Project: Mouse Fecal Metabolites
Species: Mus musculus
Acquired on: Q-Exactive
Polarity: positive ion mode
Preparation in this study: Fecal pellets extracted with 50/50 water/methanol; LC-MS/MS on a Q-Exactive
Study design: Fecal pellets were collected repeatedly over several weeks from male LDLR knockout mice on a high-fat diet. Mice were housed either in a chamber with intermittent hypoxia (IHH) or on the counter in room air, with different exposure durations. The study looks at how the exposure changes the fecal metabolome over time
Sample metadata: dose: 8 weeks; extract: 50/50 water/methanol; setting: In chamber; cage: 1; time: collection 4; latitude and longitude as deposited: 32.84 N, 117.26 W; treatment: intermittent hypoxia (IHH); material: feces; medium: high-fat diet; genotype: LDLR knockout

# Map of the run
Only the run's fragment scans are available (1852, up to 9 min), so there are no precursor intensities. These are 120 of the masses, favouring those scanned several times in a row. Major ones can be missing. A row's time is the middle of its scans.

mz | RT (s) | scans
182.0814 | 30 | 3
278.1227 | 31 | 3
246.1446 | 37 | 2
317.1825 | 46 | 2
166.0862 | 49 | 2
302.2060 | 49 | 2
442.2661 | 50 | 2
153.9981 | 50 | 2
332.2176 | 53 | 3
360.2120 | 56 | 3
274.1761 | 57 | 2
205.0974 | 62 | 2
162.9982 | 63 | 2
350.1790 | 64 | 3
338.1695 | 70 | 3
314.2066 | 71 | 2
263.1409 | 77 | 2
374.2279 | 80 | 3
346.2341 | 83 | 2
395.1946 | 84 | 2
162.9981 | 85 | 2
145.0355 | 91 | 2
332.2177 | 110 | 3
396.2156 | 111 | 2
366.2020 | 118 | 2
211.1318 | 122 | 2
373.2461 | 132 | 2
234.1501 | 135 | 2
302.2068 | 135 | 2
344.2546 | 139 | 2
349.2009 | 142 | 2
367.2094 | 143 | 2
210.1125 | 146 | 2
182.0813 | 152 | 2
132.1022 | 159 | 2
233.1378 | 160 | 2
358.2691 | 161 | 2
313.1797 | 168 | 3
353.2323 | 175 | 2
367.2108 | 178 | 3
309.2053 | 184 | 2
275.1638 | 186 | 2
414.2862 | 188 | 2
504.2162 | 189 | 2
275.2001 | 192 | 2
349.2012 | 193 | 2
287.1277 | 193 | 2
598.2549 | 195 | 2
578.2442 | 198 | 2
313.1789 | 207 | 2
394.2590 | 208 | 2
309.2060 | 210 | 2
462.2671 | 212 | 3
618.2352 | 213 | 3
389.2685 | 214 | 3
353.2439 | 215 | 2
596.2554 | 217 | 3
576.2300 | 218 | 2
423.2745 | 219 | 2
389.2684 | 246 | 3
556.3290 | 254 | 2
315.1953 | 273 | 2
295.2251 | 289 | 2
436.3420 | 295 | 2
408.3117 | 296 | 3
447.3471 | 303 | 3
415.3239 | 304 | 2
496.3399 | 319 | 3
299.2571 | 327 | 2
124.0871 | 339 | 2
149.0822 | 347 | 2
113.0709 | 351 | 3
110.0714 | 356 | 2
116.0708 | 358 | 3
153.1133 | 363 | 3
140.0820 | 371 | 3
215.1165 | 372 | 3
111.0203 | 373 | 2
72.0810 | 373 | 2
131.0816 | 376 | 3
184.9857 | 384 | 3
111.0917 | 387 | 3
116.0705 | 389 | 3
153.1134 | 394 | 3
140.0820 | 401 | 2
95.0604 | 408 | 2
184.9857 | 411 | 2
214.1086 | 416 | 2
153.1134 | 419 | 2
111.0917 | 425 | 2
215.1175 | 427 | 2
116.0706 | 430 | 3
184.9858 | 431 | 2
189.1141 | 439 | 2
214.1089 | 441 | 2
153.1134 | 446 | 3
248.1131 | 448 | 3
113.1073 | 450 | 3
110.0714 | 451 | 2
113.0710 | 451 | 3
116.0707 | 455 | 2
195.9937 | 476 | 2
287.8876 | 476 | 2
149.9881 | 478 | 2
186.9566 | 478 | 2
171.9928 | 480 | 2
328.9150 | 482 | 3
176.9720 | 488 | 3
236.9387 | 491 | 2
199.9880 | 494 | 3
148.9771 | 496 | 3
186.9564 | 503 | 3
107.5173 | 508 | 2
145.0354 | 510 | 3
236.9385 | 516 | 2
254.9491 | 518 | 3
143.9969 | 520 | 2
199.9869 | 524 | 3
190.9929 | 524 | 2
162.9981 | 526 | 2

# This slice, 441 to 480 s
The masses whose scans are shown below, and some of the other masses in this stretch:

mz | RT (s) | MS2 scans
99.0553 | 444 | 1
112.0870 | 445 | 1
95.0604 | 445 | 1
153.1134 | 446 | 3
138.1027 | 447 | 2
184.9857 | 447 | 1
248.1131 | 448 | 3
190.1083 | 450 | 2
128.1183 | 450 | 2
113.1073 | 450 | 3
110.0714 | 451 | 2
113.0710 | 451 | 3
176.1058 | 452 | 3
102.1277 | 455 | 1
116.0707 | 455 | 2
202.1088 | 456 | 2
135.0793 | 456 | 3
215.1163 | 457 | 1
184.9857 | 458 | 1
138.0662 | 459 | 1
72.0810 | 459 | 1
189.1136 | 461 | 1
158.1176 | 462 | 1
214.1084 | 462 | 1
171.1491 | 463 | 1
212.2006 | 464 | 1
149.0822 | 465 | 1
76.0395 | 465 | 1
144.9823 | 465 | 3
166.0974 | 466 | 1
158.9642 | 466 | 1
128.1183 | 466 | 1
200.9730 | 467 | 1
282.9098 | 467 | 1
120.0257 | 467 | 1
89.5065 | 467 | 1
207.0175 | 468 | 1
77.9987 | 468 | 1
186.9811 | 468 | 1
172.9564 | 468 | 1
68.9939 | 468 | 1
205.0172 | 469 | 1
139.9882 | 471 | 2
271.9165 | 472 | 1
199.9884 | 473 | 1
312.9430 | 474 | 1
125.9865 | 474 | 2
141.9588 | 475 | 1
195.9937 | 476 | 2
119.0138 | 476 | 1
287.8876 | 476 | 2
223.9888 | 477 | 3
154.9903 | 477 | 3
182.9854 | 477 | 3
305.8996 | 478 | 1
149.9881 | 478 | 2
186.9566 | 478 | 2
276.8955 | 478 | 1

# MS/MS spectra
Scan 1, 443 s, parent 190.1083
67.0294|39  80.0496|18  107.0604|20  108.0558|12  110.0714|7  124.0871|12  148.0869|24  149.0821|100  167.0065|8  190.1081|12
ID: Ion formula C9H12N5+; adduct and structure open. Estimated probability 0.99.
Annotated peaks:
- m/z 67.0294 C3H3N2+
- m/z 80.0496 C5H6N+
- m/z 107.0604 C6H7N2+ loss of C3H5N3
- m/z 108.0558 C5H6N3+ loss of C4H6N2
- m/z 110.0714 C5H8N3+ loss of C4H4N2
- m/z 124.0871 C6H10N3+ loss of C3H2N2
- m/z 148.0869 C8H10N3+ loss of CH2N2
- m/z 149.0821 C7H9N4+ loss of C2H3N
- m/z 190.1081 C9H12N5+ (precursor)

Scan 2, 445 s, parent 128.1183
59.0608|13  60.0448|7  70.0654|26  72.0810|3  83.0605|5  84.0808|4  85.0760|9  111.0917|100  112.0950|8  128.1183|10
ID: Ion formula C6H14N3+; adduct and structure open. Estimated probability 1.00.
Structure candidates for C6H13N3 [M+H]+, most likely first:
- 2-(2-methyl-4,5-dihydroimidazol-1-yl)ethanamine, CC1=NCCN1CCN, p=0.10
- something else, p=0.90
Annotated peaks:
- m/z 59.0608 C2H7N2+ loss of C4H7N
- m/z 70.0654 C4H8N+ loss of C2H6N2
- m/z 83.0605 C4H7N2+ loss of C2H7N
- m/z 85.0760 C4H9N2+ loss of C2H5N
- m/z 111.0917 C6H11N2+ loss of NH3
- m/z 128.1183 C6H14N3+ (precursor)

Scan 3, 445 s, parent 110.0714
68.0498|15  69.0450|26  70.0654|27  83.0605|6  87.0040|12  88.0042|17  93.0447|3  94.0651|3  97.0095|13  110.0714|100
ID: Ion formula C5H8N3+; adduct and structure open. Estimated probability 1.00.
Annotated peaks:
- m/z 68.0498 C4H6N+ loss of CH2N2
- m/z 69.0450 C3H5N2+ loss of C2H3N
- m/z 70.0654 C4H8N+ loss of CN2
- m/z 83.0605 C4H7N2+ loss of HCN
- m/z 93.0447 C5H5N2+ loss of NH3
- m/z 110.0714 C5H8N3+ (precursor)

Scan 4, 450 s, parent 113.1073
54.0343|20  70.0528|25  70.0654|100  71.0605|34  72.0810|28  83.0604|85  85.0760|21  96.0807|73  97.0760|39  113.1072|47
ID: Ion formula C6H13N2+; adduct and structure open. Estimated probability 1.00.
Annotated peaks:
- m/z 54.0343 C3H4N+ loss of C3H9N
- m/z 70.0654 C4H8N+ loss of C2H5N
- m/z 71.0605 C3H7N2+ loss of C3H6
- m/z 72.0810 C4H10N+ loss of C2H3N
- m/z 83.0604 C4H7N2+ loss of C2H6
- m/z 85.0760 C4H9N2+ loss of C2H4
- m/z 96.0807 C6H10N+ loss of NH3
- m/z 97.0760 C5H9N2+ loss of CH4
- m/z 113.1072 C6H13N2+ (precursor)

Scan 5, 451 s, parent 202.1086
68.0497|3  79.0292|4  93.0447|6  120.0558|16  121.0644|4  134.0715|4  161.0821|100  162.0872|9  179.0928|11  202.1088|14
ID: Ion formula C10H12N5+; adduct and structure open. Estimated probability 0.99.
Annotated peaks:
- m/z 79.0292 C4H3N2+
- m/z 93.0447 C5H5N2+
- m/z 120.0558 C6H6N3+ loss of C4H6N2
- m/z 134.0715 C7H8N3+ loss of C3H4N2
- m/z 161.0821 C8H9N4+ loss of C2H3N
- m/z 202.1088 C10H12N5+ (precursor)

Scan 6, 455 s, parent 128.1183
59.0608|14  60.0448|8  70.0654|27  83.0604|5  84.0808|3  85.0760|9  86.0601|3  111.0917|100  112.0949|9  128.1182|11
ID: Ion formula C6H14N3+; adduct and structure open. Estimated probability 1.00.
Structure candidates for C6H13N3 [M+H]+, most likely first:
- 2-(2-methyl-4,5-dihydroimidazol-1-yl)ethanamine, CC1=NCCN1CCN, p=0.10
- something else, p=0.90
Annotated peaks:
- m/z 59.0608 C2H7N2+ loss of C4H7N
- m/z 70.0654 C4H8N+ loss of C2H6N2
- m/z 83.0604 C4H7N2+ loss of C2H7N
- m/z 85.0760 C4H9N2+ loss of C2H5N
- m/z 111.0917 C6H11N2+ loss of NH3
- m/z 128.1182 C6H14N3+ (precursor)

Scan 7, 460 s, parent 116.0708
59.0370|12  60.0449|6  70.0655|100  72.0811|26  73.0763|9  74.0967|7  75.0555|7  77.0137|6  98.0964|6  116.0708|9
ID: Likely Proline, O=C(O)C1CCCN1 (C5H9NO2, [M+H]+). Estimated probability 0.71. Likely class: Carboxylic acids and derivatives.
Structure candidates for C5H9NO2 [M+H]+, most likely first:
- Proline, O=C(O)C1CCCN1, p=0.71
- 2-(prop-1-enylamino)acetic acid, CC=CNCC(=O)O, p=0.05
- something else, p=0.24
Annotated peaks:
- m/z 60.0449 C2H6NO+ loss of C3H4O
- m/z 70.0655 C4H8N+ pyrrolinium (proline/pyrrolidine immonium)
- m/z 72.0811 C4H10N+ loss of CO2
- m/z 116.0708 C5H10NO2+ (precursor)

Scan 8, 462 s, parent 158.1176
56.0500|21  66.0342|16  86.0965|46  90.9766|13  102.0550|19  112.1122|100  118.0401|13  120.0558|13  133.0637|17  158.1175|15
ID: C8H16NO2+; most likely C8H15NO2 as [M+H]+. No structure assigned. Estimated probability 0.85.
Structure candidates for C8H15NO2 [M+H]+, most likely first:
- 2-methyl-4-(2-methylpropyl)-1,3-oxazolidin-5-one, CC(C)CC1NC(C)OC1=O, p=0.19
- something else, p=0.81
Annotated peaks:
- m/z 56.0500 C3H6N+
- m/z 66.0342 C4H4N+
- m/z 86.0965 C5H12N+ loss of C3H4O2
- m/z 102.0550 C4H8NO2+ loss of C4H8
- m/z 112.1122 C7H14N+ loss of CH2O2
- m/z 158.1175 C8H16NO2+ (precursor)

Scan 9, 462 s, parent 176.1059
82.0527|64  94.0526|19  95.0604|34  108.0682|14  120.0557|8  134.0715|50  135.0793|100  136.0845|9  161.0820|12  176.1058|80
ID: Ion formula probably C11H14NO+. A better scan would help confirm this.

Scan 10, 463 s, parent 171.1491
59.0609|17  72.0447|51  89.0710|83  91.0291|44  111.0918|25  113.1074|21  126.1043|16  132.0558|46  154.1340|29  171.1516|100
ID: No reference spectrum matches. Formula: undetermined. By mass alone: 113.1074 C6H13N2+, 111.0918 C6H11N2+, 89.0710 C3H9N2O+, 72.0447 C3H6NO+, 59.0609 C2H7N2+.

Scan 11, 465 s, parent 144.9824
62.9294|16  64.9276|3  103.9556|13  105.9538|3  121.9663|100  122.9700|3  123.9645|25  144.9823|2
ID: Likely inorganic or metal-containing ion. Estimated probability 0.80.

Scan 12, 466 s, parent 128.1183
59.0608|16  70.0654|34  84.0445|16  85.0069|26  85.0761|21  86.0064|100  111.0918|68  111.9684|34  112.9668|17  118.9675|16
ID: Ion formula probably C6H14N3+. Some main peaks are unassigned, so the spectrum may be mixed.

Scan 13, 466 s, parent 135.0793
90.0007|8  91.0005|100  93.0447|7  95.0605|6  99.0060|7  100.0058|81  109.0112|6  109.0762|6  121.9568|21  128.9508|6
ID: Ion formula probably C9H11O+. Possibly formed in the source. Some main peaks are unassigned, so the spectrum may be mixed.

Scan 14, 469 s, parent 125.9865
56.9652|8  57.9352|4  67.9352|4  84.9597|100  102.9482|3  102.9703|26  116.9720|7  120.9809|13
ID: Reads as calcium adduct ion (CaC3H4NO2+). Estimated probability 0.65.

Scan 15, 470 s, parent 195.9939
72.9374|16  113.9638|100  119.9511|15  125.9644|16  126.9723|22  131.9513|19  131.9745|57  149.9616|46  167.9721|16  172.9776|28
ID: Likely inorganic or metal-containing ion. Estimated probability 0.80.

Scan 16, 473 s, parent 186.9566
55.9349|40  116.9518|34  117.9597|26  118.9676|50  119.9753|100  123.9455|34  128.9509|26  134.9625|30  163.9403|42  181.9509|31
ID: Likely inorganic or metal-containing ion. Estimated probability 0.80.

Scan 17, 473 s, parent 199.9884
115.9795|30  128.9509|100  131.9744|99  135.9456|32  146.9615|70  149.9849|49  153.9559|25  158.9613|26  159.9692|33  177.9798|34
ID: Likely inorganic or metal-containing ion. Estimated probability 0.80.

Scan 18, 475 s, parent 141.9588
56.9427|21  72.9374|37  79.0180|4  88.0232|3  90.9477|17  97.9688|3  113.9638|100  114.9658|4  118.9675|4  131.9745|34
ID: Likely inorganic or metal-containing ion. Estimated probability 0.80.

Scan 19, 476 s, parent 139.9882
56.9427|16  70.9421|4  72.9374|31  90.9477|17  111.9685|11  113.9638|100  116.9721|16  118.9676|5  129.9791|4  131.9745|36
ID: Likely inorganic or metal-containing ion. Estimated probability 0.80.

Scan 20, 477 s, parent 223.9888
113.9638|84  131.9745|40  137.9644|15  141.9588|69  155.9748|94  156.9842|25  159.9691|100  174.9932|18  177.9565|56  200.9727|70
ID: Likely inorganic or metal-containing ion. Estimated probability 0.80.

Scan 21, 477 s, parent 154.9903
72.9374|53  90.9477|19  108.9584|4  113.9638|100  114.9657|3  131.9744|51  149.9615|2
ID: Likely inorganic or metal-containing ion. Estimated probability 0.80.

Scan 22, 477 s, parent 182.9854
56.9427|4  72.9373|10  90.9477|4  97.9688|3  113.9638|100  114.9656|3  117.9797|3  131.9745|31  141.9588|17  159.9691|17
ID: Likely inorganic or metal-containing ion. Estimated probability 0.80.

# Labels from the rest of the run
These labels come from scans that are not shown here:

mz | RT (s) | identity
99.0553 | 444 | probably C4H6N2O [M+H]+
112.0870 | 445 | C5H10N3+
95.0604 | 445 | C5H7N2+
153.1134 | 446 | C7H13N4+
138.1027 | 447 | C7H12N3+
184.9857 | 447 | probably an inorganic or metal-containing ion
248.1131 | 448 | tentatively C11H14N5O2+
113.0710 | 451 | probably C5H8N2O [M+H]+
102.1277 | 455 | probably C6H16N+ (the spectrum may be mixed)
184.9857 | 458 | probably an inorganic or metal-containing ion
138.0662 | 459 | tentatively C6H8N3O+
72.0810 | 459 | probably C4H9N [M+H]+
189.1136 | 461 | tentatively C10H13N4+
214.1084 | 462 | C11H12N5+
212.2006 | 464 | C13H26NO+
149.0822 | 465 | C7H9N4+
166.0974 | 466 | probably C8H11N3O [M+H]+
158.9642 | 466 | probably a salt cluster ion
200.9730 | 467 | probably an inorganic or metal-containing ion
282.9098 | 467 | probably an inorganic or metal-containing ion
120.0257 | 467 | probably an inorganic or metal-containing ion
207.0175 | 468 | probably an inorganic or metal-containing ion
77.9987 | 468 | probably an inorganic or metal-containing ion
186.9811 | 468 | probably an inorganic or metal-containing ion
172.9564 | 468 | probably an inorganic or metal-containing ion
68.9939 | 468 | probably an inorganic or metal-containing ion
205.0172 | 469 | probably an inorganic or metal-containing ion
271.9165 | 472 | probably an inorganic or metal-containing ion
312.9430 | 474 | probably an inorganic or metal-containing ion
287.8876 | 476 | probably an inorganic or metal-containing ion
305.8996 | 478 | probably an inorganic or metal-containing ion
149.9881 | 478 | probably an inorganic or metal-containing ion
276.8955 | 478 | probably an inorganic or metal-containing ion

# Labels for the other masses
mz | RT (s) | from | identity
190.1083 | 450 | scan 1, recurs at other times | C9H12N5+ (perhaps background, or a peak's tail)
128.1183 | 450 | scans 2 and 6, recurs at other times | C6H14N3+ (perhaps background, or a peak's tail)
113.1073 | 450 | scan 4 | C6H13N2+
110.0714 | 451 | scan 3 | C5H8N3+
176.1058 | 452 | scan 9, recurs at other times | tentatively C11H14NO+ (perhaps background, or a peak's tail)
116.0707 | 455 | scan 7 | likely Proline, C5H9NO2 [M+H]+
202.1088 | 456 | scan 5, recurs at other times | C10H12N5+ (perhaps background, or a peak's tail)
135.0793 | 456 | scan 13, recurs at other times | tentatively C9H11O+ (the spectrum may be mixed) (perhaps background, or a peak's tail)
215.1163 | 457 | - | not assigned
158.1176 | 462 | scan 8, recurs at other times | probably C8H15NO2 [M+H]+ (perhaps background, or a peak's tail)
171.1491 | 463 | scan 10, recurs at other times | not assigned (perhaps background, or a peak's tail)
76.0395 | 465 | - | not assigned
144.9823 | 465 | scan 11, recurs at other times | probably an inorganic or metal-containing ion (perhaps background, or a peak's tail)
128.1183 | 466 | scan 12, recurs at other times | tentatively C6H14N3+ (the spectrum may be mixed) (perhaps background, or a peak's tail)
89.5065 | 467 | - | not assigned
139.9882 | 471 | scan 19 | probably an inorganic or metal-containing ion
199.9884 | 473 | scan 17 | probably an inorganic or metal-containing ion
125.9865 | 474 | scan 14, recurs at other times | probably a calcium adduct ion (perhaps background, or a peak's tail)
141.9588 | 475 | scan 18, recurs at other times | probably an inorganic or metal-containing ion (perhaps background, or a peak's tail)
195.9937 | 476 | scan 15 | probably an inorganic or metal-containing ion
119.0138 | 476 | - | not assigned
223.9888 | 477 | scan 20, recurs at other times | probably an inorganic or metal-containing ion (perhaps background, or a peak's tail)
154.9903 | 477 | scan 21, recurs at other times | probably an inorganic or metal-containing ion (perhaps background, or a peak's tail)
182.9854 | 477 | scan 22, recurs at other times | probably an inorganic or metal-containing ion (perhaps background, or a peak's tail)
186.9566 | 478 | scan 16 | probably an inorganic or metal-containing ion